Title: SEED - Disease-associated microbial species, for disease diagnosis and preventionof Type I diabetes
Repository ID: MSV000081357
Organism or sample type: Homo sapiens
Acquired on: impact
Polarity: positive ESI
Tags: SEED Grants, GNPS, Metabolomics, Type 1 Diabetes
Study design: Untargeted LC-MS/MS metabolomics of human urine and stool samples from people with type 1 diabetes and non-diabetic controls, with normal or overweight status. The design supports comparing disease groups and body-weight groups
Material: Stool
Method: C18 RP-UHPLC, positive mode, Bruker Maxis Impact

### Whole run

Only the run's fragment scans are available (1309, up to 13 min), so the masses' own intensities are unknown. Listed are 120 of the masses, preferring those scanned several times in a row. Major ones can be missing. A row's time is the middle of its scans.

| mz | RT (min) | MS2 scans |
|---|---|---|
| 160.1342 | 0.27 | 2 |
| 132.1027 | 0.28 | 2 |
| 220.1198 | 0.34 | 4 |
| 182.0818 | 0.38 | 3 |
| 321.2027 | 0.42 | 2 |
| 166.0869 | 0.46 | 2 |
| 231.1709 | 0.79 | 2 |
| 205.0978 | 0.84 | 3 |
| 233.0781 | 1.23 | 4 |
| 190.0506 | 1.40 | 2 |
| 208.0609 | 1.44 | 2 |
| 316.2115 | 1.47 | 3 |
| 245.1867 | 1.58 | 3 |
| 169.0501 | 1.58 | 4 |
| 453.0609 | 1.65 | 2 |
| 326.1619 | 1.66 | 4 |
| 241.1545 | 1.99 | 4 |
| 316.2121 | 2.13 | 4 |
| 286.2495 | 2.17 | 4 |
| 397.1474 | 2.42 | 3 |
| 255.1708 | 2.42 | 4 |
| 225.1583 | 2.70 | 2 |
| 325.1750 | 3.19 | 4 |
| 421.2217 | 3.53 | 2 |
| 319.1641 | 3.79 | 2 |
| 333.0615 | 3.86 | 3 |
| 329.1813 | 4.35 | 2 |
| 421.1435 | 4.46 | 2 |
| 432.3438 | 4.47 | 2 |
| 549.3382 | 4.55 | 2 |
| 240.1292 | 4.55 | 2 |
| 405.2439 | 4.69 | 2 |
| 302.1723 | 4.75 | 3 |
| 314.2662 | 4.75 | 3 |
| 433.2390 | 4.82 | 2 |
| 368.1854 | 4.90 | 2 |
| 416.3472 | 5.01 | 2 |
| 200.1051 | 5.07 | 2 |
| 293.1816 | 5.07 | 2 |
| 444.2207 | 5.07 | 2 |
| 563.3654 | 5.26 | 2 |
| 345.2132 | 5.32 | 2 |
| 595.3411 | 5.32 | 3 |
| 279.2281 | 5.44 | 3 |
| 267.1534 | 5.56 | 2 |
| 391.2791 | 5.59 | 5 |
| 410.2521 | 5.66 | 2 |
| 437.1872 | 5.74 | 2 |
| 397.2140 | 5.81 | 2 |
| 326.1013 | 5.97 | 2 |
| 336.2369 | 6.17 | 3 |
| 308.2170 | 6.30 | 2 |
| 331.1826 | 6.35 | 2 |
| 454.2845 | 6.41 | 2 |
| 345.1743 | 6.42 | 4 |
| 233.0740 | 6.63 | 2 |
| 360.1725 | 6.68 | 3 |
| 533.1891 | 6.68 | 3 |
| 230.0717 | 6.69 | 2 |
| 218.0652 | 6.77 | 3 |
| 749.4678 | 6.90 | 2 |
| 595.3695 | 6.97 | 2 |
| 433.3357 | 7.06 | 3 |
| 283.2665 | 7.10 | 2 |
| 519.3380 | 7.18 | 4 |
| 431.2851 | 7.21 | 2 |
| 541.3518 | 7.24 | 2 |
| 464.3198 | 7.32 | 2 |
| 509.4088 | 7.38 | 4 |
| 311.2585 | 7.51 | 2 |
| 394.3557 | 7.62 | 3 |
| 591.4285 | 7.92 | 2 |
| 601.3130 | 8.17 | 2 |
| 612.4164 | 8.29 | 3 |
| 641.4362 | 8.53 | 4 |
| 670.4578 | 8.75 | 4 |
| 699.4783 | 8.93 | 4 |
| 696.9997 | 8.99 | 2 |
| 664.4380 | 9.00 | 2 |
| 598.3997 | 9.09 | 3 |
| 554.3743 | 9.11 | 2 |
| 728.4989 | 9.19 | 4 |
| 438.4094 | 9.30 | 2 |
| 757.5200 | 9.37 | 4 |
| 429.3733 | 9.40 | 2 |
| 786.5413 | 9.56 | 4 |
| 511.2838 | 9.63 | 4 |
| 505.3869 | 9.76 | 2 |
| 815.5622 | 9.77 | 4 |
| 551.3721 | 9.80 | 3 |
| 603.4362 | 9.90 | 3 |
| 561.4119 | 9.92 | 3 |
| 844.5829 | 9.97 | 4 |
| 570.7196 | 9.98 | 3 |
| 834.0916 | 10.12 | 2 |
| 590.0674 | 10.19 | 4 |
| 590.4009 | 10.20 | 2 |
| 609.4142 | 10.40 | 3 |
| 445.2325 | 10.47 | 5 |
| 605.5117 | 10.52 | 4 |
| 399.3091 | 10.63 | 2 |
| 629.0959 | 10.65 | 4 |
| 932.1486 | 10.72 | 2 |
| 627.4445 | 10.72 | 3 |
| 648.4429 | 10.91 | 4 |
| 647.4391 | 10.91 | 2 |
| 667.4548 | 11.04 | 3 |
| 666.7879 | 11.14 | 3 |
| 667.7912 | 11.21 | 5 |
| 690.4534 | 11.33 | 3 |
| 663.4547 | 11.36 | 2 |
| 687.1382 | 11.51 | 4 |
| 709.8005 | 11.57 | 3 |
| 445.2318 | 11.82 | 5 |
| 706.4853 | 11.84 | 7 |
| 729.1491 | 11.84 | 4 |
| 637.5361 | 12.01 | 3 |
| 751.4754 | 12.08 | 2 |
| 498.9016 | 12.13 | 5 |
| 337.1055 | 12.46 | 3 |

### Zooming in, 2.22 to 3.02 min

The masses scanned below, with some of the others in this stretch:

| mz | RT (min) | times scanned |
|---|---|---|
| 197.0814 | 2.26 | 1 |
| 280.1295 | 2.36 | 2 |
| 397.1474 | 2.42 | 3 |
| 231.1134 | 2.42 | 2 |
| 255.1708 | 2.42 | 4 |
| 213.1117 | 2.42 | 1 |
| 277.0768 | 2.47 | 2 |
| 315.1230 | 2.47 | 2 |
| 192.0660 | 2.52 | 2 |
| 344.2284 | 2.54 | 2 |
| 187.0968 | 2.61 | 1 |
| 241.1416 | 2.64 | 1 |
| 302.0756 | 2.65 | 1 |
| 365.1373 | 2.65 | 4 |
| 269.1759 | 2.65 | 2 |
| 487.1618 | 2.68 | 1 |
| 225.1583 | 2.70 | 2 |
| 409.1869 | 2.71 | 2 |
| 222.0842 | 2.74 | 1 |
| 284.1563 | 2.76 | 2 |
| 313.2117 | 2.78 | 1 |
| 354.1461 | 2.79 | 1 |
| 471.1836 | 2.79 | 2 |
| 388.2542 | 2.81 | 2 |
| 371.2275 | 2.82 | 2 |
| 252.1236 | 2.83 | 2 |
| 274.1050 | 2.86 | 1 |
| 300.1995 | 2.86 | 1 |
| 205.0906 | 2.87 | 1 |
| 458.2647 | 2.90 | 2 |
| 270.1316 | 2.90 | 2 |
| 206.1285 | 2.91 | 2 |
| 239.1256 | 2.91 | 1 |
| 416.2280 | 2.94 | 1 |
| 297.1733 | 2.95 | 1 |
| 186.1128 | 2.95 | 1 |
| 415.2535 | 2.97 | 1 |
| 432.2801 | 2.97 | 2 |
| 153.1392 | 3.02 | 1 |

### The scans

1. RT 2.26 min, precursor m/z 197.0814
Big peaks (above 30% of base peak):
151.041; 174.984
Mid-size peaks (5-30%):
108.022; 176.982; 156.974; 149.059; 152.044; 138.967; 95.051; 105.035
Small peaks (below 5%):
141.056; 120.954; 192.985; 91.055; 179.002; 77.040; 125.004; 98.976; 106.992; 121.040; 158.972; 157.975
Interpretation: Tentative composition C10H13O4+. Much of the strong signal is not assigned to this ion.

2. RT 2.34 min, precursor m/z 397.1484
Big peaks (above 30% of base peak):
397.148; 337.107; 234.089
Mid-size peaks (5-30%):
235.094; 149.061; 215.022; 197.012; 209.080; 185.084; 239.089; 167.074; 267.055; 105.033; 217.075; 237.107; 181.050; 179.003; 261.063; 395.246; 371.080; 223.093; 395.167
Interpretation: Ion C17H26NaO9+, likely [M+Na]+ of C17H26O9; structure open. Confidence 0.94.
Peaks:
  m/z 397.148 precursor
  m/z 261.063 C10H13O8+
  m/z 239.089 C10H16NaO5+
  m/z 235.094 C11H16NaO4+
  m/z 223.093 C10H16NaO4+
  m/z 181.050 C9H9O4+
  m/z 149.061 C9H9O2+
  m/z 105.033 C7H5O+
Possible structures for C17H26O9 [M+Na]+ (probability):
  Dihydrosyringin, COc1cc(CCCO)cc(OC)c1OC1OC(CO)C(O)C(O)C1O: 18%
  none of these: 82%

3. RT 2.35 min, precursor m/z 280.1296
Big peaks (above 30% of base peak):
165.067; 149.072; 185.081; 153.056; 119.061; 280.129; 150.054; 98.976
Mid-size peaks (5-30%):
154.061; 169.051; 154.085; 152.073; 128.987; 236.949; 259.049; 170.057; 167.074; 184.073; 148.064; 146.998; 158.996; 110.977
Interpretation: Tentative composition C13H18N3O4+. This ion alone may not settle the call. Confidence 0.64.
Peaks:
  m/z 280.129 precursor
  m/z 185.081 C9H13O4+ (loss of C4H5N3)
  m/z 170.057 C6H8N3O3+
  m/z 169.051 C8H9O4+
  m/z 165.067 C8H9N2O2+
  m/z 154.085 C8H12NO2+
  m/z 154.061 C6H8N3O2+
  m/z 153.056 C8H9O3+
  m/z 150.054 C8H8NO2+
  m/z 149.072 C8H9N2O+
  m/z 119.061 C7H7N2+

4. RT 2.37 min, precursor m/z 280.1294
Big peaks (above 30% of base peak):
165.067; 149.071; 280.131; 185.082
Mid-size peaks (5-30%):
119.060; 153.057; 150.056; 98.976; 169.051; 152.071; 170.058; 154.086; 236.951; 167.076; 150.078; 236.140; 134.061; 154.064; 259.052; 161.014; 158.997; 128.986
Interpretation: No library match. Tentative formulas, best first: C13H18N3O4+ 0.39. Losses from the precursor: CO2 to 236.140.

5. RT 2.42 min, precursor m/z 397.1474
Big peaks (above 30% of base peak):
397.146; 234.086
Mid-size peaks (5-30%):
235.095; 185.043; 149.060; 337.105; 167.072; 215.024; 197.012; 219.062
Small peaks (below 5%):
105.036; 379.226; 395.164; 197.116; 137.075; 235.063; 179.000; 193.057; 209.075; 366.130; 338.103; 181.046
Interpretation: Ion C17H26NaO9+, likely [M+Na]+ of C17H26O9; structure open. Confidence 0.80.
Peaks:
  m/z 397.146 precursor
  m/z 235.095 C11H16NaO4+
  m/z 219.062 C10H12NaO4+
  m/z 181.046 C7H10NaO4+
  m/z 167.072 C9H11O3+
  m/z 149.060 C9H9O2+

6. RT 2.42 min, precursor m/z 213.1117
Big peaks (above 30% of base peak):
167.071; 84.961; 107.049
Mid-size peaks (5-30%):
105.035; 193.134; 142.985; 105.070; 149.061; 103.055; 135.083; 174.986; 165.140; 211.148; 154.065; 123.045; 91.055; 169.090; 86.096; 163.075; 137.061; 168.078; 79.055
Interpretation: Tentative composition C11H17O4+. Confidence 0.80.
Peaks:
  m/z 167.071 C9H11O3+ (loss of C2H6O)
  m/z 163.075 C10H11O2+
  m/z 149.061 C9H9O2+
  m/z 137.061 C8H9O2+ (loss of C3H8O2)
  m/z 135.083 C9H11O+ (loss of C2H6O3)
  m/z 123.045 C7H7O2+ (loss of C4H10O2)
  m/z 107.049 C7H7O+
  m/z 105.070 C8H9+
  m/z 105.035 C7H5O+
  m/z 103.055 C8H7+
  m/z 91.055 C7H7+
  m/z 79.055 C6H7+
Possible structures for C11H16O4 [M+H]+ (probability):
  4-(3-hydroxypropyl)-2,6-dimethoxyphenol, COc1cc(CCCO)cc(OC)c1O: 9%
  5-(3-Hydroxypropyl)-2,3-dimethoxyphenol, COc1cc(CCCO)cc(O)c1OC: 3%
  none of these: 88%

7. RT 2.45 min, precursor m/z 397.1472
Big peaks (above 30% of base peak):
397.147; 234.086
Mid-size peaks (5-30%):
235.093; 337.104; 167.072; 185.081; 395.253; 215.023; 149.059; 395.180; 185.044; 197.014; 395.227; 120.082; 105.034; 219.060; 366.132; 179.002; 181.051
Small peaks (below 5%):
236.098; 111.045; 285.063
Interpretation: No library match. Formula: undetermined. Losses from the precursor: C6H10O5 to 235.093.

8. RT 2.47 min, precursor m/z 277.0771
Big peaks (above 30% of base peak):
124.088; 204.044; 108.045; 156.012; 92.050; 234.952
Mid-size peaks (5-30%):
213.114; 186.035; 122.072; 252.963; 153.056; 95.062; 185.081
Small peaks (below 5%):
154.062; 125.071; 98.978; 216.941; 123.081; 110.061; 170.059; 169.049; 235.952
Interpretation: Tentative composition C12H13N4O2S+. Confidence 0.53.
Peaks:
  m/z 213.114 C12H13N4+ (loss of O2S)
  m/z 186.035 C6H8N3O2S+ (loss of C6H5N)
  m/z 185.081 C10H9N4+ (loss of C2H4O2S)
  m/z 156.012 C6H6NO2S+
  m/z 154.062 C6H8N3O2+
  m/z 125.071 C6H9N2O+
  m/z 124.088 C6H10N3+
  m/z 123.081 C8H11O+
  m/z 122.072 C6H8N3+
  m/z 110.061 C6H8NO+
  m/z 108.045 C6H6NO+
  m/z 95.062 C5H7N2+
  m/z 92.050 C6H6N+

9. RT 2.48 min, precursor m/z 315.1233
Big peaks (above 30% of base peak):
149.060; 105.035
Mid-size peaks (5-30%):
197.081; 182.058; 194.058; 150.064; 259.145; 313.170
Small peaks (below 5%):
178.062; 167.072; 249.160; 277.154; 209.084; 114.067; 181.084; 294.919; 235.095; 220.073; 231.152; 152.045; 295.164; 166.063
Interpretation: Likely Diethylene glycol dibenzoate, O=C(OCCOCCOC(=O)c1ccccc1)c1ccccc1 (C18H18O5, [M+H]+). Confidence 0.83.
Peaks:
  m/z 197.081 C10H13O4+
  m/z 167.072 C9H11O3+
  m/z 149.060 C9H9O2+
  m/z 105.035 C7H5O+ benzoyl
Possible structures for C18H18O5 [M+H]+ (probability):
  Diethylene glycol dibenzoate, O=C(OCCOCCOC(=O)c1ccccc1)c1ccccc1: 83%
  none of these: 17%

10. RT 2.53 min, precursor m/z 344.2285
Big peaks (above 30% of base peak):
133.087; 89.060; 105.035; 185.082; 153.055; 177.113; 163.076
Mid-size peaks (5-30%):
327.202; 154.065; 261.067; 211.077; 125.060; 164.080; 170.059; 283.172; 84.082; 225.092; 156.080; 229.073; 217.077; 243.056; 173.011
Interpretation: Likely heptaethylene glycol, OCCOCCOCCOCCOCCOCCOCCO (C14H30O8, [M+NH4]+). Confidence 0.87.
Peaks:
  m/z 327.202 C14H31O8+ (loss of NH3)
  m/z 185.082 C9H13O4+
  m/z 177.113 C8H17O4+
  m/z 163.076 C10H11O2+
  m/z 156.080 C11H10N+
  m/z 153.055 C8H9O3+
  m/z 133.087 C6H13O3+
  m/z 125.060 C7H9O2+
  m/z 105.035 C7H5O+
  m/z 89.060 C4H9O2+
Possible structures for C14H30O8 [M+NH4]+ (probability):
  heptaethylene glycol, OCCOCCOCCOCCOCCOCCOCCO: 87%
  none of these: 13%

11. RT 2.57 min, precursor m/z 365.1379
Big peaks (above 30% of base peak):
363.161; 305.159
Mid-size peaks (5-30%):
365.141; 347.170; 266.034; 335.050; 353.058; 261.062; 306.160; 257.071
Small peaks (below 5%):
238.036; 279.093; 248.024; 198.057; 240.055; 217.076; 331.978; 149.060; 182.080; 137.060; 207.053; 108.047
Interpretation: Tentative composition C20H22NaO5+. This ion alone may not settle the call. Much of the strong signal is not assigned to this ion.

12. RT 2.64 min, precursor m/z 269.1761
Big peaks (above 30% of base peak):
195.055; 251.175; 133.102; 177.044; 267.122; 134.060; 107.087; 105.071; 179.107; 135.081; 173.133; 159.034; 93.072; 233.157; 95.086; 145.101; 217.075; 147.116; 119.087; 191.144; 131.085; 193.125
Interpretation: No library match. Formula: undetermined. Fragments with one fitting formula: 107.087 C8H11+.

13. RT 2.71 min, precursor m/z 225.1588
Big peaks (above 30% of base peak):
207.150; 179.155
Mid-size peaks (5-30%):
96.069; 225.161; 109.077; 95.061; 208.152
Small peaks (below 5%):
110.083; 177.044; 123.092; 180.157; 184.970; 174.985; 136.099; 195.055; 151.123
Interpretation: [M+H]+ of C12H20N2O2; best candidate, uncertain: 8-(1-methylimidazol-2-yl)octanoic acid, Cn1ccnc1CCCCCCCC(=O)O. Confidence 0.50.
Peaks:
  m/z 225.161 precursor
  m/z 207.150 C12H19N2O+ (loss of H2O)
  m/z 179.155 C11H19N2+ (loss of CH2O2)
  m/z 109.077 C6H9N2+
  m/z 95.061 C5H7N2+
Possible structures for C12H20N2O2 [M+H]+ (probability):
  8-(1-methylimidazol-2-yl)octanoic acid, Cn1ccnc1CCCCCCCC(=O)O: 50%
  none of these: 50%

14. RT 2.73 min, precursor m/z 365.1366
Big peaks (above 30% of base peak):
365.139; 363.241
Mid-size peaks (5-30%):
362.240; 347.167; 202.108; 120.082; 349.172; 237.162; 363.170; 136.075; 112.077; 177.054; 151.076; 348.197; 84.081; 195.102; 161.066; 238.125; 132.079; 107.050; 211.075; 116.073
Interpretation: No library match. Formula: undetermined. Fragments with one fitting formula: 116.073 C5H10NO2+, 84.081 C5H10N+.

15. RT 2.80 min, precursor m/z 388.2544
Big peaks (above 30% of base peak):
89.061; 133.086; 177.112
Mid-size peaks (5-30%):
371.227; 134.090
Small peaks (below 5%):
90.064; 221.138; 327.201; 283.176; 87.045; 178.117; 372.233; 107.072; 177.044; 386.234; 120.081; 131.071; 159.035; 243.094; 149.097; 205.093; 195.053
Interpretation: Likely Octaethylene glycol, OCCOCCOCCOCCOCCOCCOCCOCCO (C16H34O9, [M+NH4]+). Confidence 0.87.
Peaks:
  m/z 371.227 C16H35O9+ (loss of NH3)
  m/z 177.112 C8H17O4+
  m/z 133.086 C6H13O3+
  m/z 89.061 C4H9O2+
Possible structures for C16H34O9 [M+NH4]+ (probability):
  Octaethylene glycol, OCCOCCOCCOCCOCCOCCOCCOCCO: 87%
  none of these: 13%

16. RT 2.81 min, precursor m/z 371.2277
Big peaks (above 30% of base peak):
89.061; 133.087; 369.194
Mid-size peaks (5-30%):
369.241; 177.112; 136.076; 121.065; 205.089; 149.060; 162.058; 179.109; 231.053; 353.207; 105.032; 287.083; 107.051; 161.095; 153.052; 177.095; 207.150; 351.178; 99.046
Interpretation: Comes out with scan 15, and together they fit one molecule, C16H34O9, as [M+NH4]+ there and [M+H]+ here. So this ion is probably C16H35O9+.
Peaks:
  m/z 177.112 C8H17O4+
  m/z 161.095 C11H13O+
  m/z 149.060 C9H9O2+
  m/z 133.087 C6H13O3+
  m/z 121.065 C8H9O+
  m/z 107.051 C7H7O+
  m/z 105.032 C7H5O+
  m/z 99.046 C5H7O2+
  m/z 89.061 C4H9O2+

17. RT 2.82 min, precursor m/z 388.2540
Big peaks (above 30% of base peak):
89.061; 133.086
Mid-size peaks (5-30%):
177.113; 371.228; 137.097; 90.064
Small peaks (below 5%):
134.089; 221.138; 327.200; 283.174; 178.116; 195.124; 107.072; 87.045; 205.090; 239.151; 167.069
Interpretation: Likely Octaethylene glycol, OCCOCCOCCOCCOCCOCCOCCOCCO (C16H34O9, [M+NH4]+). Confidence 0.87. Likely class: Organooxygen compounds.
Peaks:
  m/z 371.228 C16H35O9+ (loss of NH3)
  m/z 177.113 C8H17O4+
  m/z 137.097 C9H13O+
  m/z 133.086 C6H13O3+
  m/z 89.061 C4H9O2+
Possible structures for C16H34O9 [M+NH4]+ (probability):
  Octaethylene glycol, OCCOCCOCCOCCOCCOCCOCCOCCO: 87%
  none of these: 13%

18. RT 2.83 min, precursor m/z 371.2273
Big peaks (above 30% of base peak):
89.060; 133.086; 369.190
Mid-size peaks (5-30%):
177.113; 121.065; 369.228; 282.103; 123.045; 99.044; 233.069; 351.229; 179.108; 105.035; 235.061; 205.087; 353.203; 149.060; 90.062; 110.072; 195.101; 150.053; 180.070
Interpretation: Elutes with scan 15, and the two masses fit one molecule, C16H34O9, as [M+NH4]+ there and [M+H]+ here. [M+H]+ of C16H34O9; best candidate, uncertain: Octaethylene glycol, OCCOCCOCCOCCOCCOCCOCCOCCO. A better scan would help confirm this. Confidence 0.64.
Peaks:
  m/z 195.101 C11H15O3+
  m/z 179.108 C11H15O2+
  m/z 177.113 C8H17O4+
  m/z 149.060 C9H9O2+
  m/z 133.086 C6H13O3+
  m/z 123.045 C7H7O2+
  m/z 121.065 C8H9O+
  m/z 105.035 C7H5O+
  m/z 99.044 C5H7O2+
  m/z 89.060 C4H9O2+
Possible structures for C16H34O9 [M+H]+ (probability):
  Octaethylene glycol, OCCOCCOCCOCCOCCOCCOCCOCCO: 64%
  none of these: 36%

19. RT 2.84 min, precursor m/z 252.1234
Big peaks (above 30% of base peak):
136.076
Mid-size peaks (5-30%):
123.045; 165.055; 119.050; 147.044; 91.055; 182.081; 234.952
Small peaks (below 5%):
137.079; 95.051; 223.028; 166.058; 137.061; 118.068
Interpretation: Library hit: Tyr-C4:0; C13H17NO4; [M+H]+; c1cc(O)ccc1CC(NC(=O)CCC)C(=O)O.
Peaks:
  m/z 182.081 C9H12NO3+ (loss of C4H6O)
  m/z 165.055 C9H9O3+ (loss of C4H9NO)
  m/z 147.044 C9H7O2+
  m/z 136.076 C8H10NO+ tyrosine immonium
  m/z 123.045 C7H7O2+
  m/z 119.050 C8H7O+
  m/z 95.051 C6H7O+
  m/z 91.055 C7H7+ benzyl/tropylium

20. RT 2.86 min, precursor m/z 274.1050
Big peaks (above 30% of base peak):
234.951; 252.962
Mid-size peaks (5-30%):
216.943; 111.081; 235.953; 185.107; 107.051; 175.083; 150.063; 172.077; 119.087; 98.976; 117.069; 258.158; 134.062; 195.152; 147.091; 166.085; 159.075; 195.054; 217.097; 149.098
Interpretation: Appears at about the same time as scan 19, and together they fit one molecule, C13H17NO4, as [M+H]+ there and [M+Na]+ here. That would make the ion C13H17NNaO4+.

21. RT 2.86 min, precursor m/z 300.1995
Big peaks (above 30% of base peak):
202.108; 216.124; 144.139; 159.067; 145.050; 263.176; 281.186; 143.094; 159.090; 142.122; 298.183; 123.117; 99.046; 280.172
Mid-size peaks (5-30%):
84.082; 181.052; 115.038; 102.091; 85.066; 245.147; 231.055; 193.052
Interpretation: Tentative composition C12H30NO7+. The call may need more than this one scan. Confidence 0.57.
Peaks:
  m/z 216.124 C10H18NO4+
  m/z 202.108 C9H16NO4+
  m/z 159.067 C7H11O4+
  m/z 145.050 C6H9O4+
  m/z 123.117 C9H15+
  m/z 115.038 C5H7O3+
  m/z 99.046 C5H7O2+
  m/z 85.066 C5H9O+

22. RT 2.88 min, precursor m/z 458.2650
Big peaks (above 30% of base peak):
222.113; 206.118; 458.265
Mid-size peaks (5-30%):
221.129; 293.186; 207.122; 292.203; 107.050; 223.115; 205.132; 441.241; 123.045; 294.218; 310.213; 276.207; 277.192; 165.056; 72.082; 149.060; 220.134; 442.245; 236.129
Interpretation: Ion C25H36N3O5+, likely [M+H]+ of C25H35N3O5; structure open. Confidence 0.95.
Peaks:
  m/z 458.265 precursor
  m/z 441.241 C25H33N2O5+ (loss of NH3)
  m/z 310.213 C16H28N3O3+
  m/z 294.218 C16H28N3O2+
  m/z 293.186 C16H25N2O3+
  m/z 277.192 C16H25N2O2+
  m/z 276.207 C16H26N3O+
  m/z 236.129 C13H18NO3+
  m/z 222.113 C12H16NO3+
  m/z 221.129 C12H17N2O2+
  m/z 220.134 C13H18NO2+
  m/z 206.118 C12H16NO2+
  m/z 205.132 C12H17N2O+
  m/z 165.056 C9H9O3+
  m/z 149.060 C9H9O2+
  m/z 123.045 C7H7O2+
  m/z 107.050 C7H7O+
  m/z 72.082 C4H10N+

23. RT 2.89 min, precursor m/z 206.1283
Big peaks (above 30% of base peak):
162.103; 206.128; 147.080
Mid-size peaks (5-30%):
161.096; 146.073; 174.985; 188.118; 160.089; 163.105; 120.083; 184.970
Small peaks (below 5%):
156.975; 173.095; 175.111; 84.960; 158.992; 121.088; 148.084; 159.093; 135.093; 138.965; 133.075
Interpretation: [M+H]+ of C11H15N3O; best candidate, uncertain: 2-(2-amino-5,6-dimethylbenzimidazol-1-yl)ethanol, Cc1cc2nc(N)n(CCO)c2cc1C. Confidence 0.66. Likely class: Benzimidazoles.
Peaks:
  m/z 206.128 precursor
  m/z 188.118 C11H14N3+ (loss of H2O)
  m/z 162.103 C9H12N3+ (loss of C2H4O)
  m/z 147.080 C10H11O+ (loss of CH5N3)
  m/z 146.073 C8H8N3+ (loss of C3H8O)
  m/z 120.083 C8H10N+ (loss of C3H6N2O)
Possible structures for C11H15N3O [M+H]+ (probability):
  2-(2-amino-5,6-dimethylbenzimidazol-1-yl)ethanol, Cc1cc2nc(N)n(CCO)c2cc1C: 66%
  none of these: 34%

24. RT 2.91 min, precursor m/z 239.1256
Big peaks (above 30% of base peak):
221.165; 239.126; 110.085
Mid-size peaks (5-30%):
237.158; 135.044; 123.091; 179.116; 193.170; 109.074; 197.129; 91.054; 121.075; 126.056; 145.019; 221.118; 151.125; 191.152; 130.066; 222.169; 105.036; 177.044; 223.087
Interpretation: Tentative composition C13H19O4+. A better scan would help confirm this. Much of the strong signal is not assigned to this ion.

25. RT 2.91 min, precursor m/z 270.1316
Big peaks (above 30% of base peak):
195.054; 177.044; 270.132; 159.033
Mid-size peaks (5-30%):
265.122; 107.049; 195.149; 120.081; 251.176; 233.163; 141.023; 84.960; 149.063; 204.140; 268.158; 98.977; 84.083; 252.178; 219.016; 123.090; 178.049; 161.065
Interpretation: Tentative composition C13H20NO5+. A better scan would help confirm this. Much of the strong signal is not assigned to this ion.

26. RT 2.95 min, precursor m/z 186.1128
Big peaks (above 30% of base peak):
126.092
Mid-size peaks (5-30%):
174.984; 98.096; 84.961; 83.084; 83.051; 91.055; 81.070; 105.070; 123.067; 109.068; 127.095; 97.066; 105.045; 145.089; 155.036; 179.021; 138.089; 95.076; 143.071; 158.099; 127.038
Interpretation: Ion C9H16NO3+, likely [M+H]+ of C9H15NO3; structure open. Confidence 0.80.
Peaks:
  m/z 143.071 C7H11O3+ (loss of C2H5N)
  m/z 127.038 C6H7O3+ (loss of C3H9N)
  m/z 126.092 C7H12NO+ (loss of C2H4O2)
  m/z 105.070 C8H9+
  m/z 98.096 C6H12N+ (loss of C3H4O3)
  m/z 97.066 C6H9O+ (loss of C3H7NO2)
  m/z 91.055 C7H7+
  m/z 83.084 C6H11+
  m/z 83.051 C5H7O+
  m/z 81.070 C6H9+

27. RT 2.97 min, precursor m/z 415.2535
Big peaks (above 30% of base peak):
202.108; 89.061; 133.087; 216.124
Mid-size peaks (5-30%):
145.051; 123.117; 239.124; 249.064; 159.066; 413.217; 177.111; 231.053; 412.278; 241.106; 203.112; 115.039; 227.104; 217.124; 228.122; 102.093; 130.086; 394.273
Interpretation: Tentative composition C18H39O10+. Much of the strong signal is not assigned to this ion.

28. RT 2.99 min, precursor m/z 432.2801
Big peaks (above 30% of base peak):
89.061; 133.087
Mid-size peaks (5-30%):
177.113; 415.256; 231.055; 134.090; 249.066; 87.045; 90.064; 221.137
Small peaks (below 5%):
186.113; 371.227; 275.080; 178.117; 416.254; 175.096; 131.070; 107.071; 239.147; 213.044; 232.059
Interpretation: Likely Nonaethylene glycol, OCCOCCOCCOCCOCCOCCOCCOCCOCCO (C18H38O10, [M+NH4]+). Confidence 0.86.
Peaks:
  m/z 415.256 C18H39O10+ (loss of NH3)
  m/z 221.137 C10H21O5+
  m/z 177.113 C8H17O4+
  m/z 133.087 C6H13O3+
  m/z 89.061 C4H9O2+
  m/z 87.045 C4H7O2+
Possible structures for C18H38O10 [M+NH4]+ (probability):
  Nonaethylene glycol, OCCOCCOCCOCCOCCOCCOCCOCCOCCO: 86%
  none of these: 14%

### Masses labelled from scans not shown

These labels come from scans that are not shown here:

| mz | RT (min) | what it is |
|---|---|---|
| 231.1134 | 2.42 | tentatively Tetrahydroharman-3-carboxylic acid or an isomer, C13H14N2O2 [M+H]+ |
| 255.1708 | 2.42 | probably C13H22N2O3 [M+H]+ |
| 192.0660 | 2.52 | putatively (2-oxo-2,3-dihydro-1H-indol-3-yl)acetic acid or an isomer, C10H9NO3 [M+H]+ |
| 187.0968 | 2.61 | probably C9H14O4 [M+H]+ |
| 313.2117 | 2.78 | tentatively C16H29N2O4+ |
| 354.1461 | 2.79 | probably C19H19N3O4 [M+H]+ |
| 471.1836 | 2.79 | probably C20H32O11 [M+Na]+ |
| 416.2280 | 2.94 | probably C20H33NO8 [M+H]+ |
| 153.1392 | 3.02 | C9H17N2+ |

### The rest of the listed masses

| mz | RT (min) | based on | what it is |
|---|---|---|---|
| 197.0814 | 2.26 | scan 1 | tentatively C10H13O4+ (the spectrum may be mixed) |
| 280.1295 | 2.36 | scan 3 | tentatively C13H18N3O4+ |
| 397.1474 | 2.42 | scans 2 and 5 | probably C17H26O9 [M+Na]+ |
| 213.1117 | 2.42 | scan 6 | tentatively C11H17O4+ |
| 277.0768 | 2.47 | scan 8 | tentatively C12H13N4O2S+ |
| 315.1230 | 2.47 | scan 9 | likely Diethylene glycol dibenzoate, C18H18O5 [M+H]+, usually a lab contaminant |
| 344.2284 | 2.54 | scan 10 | likely heptaethylene glycol, C14H30O8 [M+NH4]+, usually a lab contaminant |
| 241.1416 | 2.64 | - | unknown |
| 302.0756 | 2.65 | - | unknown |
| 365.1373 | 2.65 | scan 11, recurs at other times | tentatively C20H22NaO5+ (the spectrum may be mixed) (perhaps background, or a peak's tail) |
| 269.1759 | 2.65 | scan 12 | unknown |
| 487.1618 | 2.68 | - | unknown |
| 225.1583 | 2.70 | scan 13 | tentatively 8-(1-methylimidazol-2-yl)octanoic acid, C12H20N2O2 [M+H]+ |
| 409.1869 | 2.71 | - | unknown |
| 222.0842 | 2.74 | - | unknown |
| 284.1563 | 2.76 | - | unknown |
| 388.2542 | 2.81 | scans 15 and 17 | likely Octaethylene glycol, C16H34O9 [M+NH4]+, usually a lab contaminant |
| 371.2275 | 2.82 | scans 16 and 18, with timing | probably [M+H]+ of the molecule that gives 388.2542 (likely Octaethylene glycol), usually a lab contaminant |
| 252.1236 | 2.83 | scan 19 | putatively Tyr-C4:0, C13H17NO4 [M+H]+ |
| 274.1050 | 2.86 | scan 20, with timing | probably [M+Na]+ of the molecule that gives 252.1236 (putatively Tyr-C4:0) |
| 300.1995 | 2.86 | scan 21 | tentatively C12H30NO7+ |
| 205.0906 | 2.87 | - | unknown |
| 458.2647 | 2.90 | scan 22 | probably C25H35N3O5 [M+H]+ |
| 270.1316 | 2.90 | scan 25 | tentatively C13H20NO5+ (the spectrum may be mixed) |
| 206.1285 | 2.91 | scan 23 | tentatively 2-(2-amino-5,6-dimethylbenzimidazol-1-yl)ethanol, C11H15N3O [M+H]+ |
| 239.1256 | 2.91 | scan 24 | tentatively C13H19O4+ (the spectrum may be mixed) |
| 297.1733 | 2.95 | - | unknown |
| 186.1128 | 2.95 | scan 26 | probably C9H15NO3 [M+H]+ |
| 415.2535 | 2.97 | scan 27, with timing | probably [M+H]+ of the molecule that gives 432.2801 (likely Nonaethylene glycol), usually a lab contaminant |
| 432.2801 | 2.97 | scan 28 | likely Nonaethylene glycol, C18H38O10 [M+NH4]+, usually a lab contaminant |

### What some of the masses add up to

- At 2.81 min, 2 masses probably come from one molecule, likely Octaethylene glycol (C16H34O9), usually a lab contaminant: 388.2542 [M+NH4]+ and 371.2275 [M+H]+.
- At 2.83 min, 2 masses probably come from one molecule, putatively Tyr-C4:0 (C13H17NO4): 252.1236 [M+H]+ and 274.1050 [M+Na]+.
- At 2.97 min, 2 masses probably come from one molecule, likely Nonaethylene glycol (C18H38O10), usually a lab contaminant: 432.2801 [M+NH4]+ and 415.2535 [M+H]+.